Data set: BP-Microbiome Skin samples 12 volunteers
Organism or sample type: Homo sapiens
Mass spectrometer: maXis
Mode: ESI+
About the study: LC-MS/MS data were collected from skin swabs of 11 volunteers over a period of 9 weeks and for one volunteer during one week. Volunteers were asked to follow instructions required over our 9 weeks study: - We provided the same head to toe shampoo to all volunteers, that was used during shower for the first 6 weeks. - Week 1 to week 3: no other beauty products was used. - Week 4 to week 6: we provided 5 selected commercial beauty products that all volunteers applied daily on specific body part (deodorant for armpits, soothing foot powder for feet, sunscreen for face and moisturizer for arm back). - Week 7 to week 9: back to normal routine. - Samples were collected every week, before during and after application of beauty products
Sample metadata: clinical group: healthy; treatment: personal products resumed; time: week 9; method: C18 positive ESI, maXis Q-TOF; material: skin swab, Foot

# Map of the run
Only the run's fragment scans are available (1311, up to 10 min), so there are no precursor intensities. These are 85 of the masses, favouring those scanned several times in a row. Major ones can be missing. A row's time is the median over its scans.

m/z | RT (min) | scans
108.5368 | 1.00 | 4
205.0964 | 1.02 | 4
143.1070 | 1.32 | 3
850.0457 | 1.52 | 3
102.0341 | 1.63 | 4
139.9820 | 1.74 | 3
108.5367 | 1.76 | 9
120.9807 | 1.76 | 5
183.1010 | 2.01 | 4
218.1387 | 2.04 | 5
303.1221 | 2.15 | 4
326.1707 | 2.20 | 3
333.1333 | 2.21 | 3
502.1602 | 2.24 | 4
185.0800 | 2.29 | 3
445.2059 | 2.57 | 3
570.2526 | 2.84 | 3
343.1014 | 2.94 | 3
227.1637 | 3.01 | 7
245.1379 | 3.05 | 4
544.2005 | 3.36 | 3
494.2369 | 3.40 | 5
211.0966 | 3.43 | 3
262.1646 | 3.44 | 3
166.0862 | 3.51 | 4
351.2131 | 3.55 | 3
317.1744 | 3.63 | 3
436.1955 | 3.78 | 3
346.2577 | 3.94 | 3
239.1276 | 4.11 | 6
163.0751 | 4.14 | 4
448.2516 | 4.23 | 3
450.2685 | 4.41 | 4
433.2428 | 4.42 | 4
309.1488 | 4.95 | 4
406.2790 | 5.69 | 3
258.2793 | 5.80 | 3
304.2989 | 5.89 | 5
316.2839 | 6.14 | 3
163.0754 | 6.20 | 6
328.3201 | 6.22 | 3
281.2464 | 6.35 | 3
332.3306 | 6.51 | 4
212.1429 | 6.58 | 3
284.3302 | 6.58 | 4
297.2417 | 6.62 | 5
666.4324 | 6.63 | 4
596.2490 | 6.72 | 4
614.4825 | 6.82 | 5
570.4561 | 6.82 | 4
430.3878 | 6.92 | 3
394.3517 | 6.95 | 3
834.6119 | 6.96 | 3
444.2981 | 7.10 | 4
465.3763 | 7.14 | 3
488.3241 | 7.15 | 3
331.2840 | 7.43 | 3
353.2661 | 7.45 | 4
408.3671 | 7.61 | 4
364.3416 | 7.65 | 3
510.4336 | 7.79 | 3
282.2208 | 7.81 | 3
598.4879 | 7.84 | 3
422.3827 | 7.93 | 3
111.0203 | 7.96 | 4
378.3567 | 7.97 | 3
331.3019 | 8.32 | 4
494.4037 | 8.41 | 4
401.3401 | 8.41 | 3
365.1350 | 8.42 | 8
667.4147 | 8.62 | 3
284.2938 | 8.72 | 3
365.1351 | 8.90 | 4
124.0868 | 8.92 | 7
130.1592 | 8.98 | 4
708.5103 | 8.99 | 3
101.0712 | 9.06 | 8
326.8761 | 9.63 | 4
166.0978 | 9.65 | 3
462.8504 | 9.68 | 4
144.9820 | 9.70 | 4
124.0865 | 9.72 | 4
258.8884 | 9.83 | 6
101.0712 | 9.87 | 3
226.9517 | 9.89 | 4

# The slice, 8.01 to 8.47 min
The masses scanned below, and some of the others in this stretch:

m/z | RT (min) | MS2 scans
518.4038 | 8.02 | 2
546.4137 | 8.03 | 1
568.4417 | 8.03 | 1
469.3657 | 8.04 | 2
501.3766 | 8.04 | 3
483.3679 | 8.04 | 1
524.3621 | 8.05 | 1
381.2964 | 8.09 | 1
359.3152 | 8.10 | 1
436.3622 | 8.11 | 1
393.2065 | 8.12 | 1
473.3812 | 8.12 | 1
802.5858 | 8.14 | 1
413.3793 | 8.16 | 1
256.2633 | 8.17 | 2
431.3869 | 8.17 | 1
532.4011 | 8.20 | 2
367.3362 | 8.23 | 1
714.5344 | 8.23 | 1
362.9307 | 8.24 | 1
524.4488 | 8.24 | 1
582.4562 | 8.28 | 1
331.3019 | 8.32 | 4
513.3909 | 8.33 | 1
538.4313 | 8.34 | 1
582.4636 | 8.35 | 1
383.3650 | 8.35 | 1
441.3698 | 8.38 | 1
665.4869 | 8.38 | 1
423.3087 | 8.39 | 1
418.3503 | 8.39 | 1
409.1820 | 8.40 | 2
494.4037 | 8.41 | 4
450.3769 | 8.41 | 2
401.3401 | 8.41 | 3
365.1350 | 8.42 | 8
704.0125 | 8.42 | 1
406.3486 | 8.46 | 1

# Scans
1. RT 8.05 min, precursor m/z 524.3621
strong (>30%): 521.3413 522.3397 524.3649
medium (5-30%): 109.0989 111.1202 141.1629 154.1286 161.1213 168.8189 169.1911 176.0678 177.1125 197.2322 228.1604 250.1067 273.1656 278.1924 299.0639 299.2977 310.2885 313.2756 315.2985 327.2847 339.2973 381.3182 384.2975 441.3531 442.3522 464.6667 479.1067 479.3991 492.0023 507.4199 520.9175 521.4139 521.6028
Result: Small ions: 141.1629 C10H21+. No formula scored well. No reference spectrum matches.

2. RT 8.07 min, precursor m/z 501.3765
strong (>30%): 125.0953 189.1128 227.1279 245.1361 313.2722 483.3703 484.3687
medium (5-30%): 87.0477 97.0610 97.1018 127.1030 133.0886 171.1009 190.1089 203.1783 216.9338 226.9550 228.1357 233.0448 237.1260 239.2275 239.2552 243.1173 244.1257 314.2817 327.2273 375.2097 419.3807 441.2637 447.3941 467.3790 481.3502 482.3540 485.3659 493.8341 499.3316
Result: Ion formula probably C28H53O7+.

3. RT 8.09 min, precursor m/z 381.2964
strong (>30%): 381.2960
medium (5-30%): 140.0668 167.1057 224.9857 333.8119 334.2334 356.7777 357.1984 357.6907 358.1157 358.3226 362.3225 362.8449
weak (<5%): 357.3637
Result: Composition C21H42NaO4+; not identified further. This ion alone may not settle the call. Some main peaks are unassigned, so the spectrum may be mixed.

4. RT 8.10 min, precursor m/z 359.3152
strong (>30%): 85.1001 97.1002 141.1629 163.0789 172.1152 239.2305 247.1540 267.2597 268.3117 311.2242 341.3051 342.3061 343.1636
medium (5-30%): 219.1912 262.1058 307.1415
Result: Neutral losses: H2O to 341.3051. Ion formula probably C21H43O4+. Some main peaks are unassigned, so the spectrum may be mixed.

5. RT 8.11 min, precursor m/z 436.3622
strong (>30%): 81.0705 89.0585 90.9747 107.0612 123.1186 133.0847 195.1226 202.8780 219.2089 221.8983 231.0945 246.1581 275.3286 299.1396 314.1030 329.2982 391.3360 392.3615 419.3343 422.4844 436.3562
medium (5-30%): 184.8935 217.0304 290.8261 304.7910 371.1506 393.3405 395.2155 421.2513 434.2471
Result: Neutral losses: NH3 to 419.3343. Small ions: 89.0585 C4H9O2+, 81.0705 C6H9+. Commonly read as 89.0585 (polyethylene glycol unit), though other structures fit. Ranked ion formulas (unconfirmed): C23H50NO6+, score 0.23. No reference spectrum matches.

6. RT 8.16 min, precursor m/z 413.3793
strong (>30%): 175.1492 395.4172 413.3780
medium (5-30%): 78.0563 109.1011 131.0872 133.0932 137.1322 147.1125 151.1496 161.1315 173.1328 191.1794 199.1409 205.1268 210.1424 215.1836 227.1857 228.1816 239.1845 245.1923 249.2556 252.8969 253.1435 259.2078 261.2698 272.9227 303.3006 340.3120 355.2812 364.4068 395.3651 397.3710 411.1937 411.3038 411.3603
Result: Ion formula probably C29H49O+. Some main peaks are unassigned, so the spectrum may be mixed.

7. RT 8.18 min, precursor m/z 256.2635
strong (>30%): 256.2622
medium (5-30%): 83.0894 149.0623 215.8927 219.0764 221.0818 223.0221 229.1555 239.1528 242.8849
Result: Composition C16H34NO+; not identified further. This scan alone may not settle the call.

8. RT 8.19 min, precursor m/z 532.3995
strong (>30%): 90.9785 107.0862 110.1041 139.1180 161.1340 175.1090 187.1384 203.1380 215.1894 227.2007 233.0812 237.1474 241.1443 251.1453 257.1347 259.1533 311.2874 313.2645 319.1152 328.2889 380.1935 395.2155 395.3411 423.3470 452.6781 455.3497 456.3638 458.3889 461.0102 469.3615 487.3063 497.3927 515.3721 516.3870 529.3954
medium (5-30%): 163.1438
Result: Neutral losses: NH3 to 515.3721. Ion formula probably C32H54NO5+.

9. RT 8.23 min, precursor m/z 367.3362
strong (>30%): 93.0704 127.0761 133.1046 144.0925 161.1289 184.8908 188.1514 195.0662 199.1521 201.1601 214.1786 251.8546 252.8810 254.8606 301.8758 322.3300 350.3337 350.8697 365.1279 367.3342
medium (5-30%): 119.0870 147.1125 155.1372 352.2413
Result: Ion formula probably C27H43+. This scan alone may not settle the call. Some main peaks are unassigned, so the spectrum may be mixed.

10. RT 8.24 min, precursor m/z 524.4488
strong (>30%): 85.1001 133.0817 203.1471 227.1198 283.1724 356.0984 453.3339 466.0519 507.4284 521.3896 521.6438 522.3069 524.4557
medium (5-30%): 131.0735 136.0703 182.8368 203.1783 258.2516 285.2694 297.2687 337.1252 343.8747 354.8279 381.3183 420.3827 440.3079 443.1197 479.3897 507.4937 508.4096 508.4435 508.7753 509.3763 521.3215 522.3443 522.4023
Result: Neutral losses: C2H7N to 479.3897. Composition C28H62NO7+; not identified further. This scan alone may not settle the call. Some main peaks are unassigned, so the spectrum may be mixed.

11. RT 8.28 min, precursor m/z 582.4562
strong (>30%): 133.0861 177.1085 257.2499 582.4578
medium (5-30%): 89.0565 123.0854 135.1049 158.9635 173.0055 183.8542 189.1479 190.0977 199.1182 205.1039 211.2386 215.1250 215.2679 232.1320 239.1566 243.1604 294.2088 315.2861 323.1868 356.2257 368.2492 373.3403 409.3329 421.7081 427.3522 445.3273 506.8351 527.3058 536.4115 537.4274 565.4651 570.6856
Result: Neutral losses: C2H6O to 536.4115. Ion formula probably C30H64NO9+. This spectrum alone may not be enough to confirm it.

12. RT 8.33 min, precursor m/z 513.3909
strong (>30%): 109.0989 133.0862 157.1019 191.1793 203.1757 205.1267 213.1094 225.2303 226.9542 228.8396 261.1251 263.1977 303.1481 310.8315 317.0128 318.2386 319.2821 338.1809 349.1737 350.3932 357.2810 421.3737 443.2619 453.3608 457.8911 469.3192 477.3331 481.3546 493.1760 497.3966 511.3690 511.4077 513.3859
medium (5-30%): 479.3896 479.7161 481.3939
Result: Ion formula probably C33H53O4+. This scan alone may not settle the call. Some main peaks are unassigned, so the spectrum may be mixed.

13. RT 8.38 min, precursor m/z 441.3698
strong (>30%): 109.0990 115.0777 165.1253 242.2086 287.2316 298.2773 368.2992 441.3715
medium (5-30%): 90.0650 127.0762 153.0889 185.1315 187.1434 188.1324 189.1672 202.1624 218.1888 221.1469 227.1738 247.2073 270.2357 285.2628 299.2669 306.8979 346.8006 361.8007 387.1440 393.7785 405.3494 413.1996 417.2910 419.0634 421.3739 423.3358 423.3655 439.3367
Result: Neutral losses: 2 H2O to 405.3494. Ion formula probably C30H49O2+. This scan alone may not settle the call. Some main peaks are unassigned, so the spectrum may be mixed.

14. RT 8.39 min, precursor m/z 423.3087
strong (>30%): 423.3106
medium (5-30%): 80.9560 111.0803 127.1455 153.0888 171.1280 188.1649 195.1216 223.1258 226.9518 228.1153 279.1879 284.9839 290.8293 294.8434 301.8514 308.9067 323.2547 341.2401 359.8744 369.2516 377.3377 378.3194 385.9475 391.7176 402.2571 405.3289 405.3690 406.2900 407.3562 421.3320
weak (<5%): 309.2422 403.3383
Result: Ion formula probably C23H44NaO5+. This ion alone may not settle the call. Some main peaks are unassigned, so the spectrum may be mixed.

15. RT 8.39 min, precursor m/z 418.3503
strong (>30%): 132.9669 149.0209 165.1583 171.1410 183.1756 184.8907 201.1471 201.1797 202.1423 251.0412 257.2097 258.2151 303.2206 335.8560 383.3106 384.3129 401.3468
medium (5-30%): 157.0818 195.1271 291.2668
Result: Neutral losses: H2O + NH3 to 383.3106. Ion formula probably C23H48NO5+. This scan alone may not settle the call.

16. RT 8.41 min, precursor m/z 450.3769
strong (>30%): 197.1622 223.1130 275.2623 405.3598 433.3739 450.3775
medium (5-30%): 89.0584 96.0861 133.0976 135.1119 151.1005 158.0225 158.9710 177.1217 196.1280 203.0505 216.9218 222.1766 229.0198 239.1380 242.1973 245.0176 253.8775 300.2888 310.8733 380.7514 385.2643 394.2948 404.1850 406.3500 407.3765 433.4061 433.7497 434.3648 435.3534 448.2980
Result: Small ions: 135.1119 C5H15N2O2+, 89.0584 C4H9O2+. Commonly read as 89.0584 (polyethylene glycol unit), though other structures fit. Ranked ion formulas (unconfirmed): C24H52NO6+, score 0.12. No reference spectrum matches.

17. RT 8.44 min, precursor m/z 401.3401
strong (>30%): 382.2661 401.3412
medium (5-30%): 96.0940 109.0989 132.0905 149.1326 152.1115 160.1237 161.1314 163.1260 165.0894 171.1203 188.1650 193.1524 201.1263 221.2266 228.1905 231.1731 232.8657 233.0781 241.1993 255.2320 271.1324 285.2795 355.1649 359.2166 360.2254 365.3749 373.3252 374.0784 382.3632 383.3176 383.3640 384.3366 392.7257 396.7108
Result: Ion formula probably C27H45O2+. This scan alone may not settle the call. Some main peaks are unassigned, so the spectrum may be mixed.

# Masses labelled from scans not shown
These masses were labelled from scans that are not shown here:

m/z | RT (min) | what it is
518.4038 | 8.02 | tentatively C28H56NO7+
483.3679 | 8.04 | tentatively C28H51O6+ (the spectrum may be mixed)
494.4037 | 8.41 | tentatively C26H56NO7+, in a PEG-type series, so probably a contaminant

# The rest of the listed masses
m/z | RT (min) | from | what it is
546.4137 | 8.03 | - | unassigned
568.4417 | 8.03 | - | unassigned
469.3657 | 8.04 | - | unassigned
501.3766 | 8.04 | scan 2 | tentatively C28H53O7+
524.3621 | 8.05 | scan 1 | unassigned
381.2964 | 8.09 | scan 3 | probably C21H42NaO4+ (the spectrum may be mixed)
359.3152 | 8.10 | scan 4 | tentatively C21H43O4+ (the spectrum may be mixed)
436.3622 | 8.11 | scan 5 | unassigned
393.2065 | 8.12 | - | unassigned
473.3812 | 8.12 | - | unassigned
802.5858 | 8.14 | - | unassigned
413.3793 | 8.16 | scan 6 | tentatively C29H49O+ (the spectrum may be mixed)
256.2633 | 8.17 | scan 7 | probably C16H34NO+
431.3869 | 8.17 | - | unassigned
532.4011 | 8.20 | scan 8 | tentatively C32H54NO5+
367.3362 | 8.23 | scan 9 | tentatively C27H43+ (the spectrum may be mixed)
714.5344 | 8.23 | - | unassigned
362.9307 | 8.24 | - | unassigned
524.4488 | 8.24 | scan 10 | probably C28H62NO7+ (the spectrum may be mixed)
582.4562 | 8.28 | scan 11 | tentatively C30H64NO9+, in a PEG-type series, so probably a contaminant
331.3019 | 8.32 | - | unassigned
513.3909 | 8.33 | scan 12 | tentatively C33H53O4+ (the spectrum may be mixed)
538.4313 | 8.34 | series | probably a PEG-type polymer or detergent, one of a series with steps of C2H4O
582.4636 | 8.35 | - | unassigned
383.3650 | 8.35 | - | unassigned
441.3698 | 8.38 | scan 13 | tentatively C30H49O2+ (the spectrum may be mixed)
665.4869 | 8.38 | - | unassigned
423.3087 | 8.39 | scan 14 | tentatively C23H44NaO5+ (the spectrum may be mixed)
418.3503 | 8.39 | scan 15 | tentatively C23H48NO5+
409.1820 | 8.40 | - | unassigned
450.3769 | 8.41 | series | probably a PEG-type polymer or detergent, one of a series with steps of C2H4O
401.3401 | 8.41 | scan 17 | tentatively C27H45O2+ (the spectrum may be mixed)
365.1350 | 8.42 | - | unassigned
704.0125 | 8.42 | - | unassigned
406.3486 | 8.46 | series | probably a PEG-type polymer or detergent, one of a series with steps of C2H4O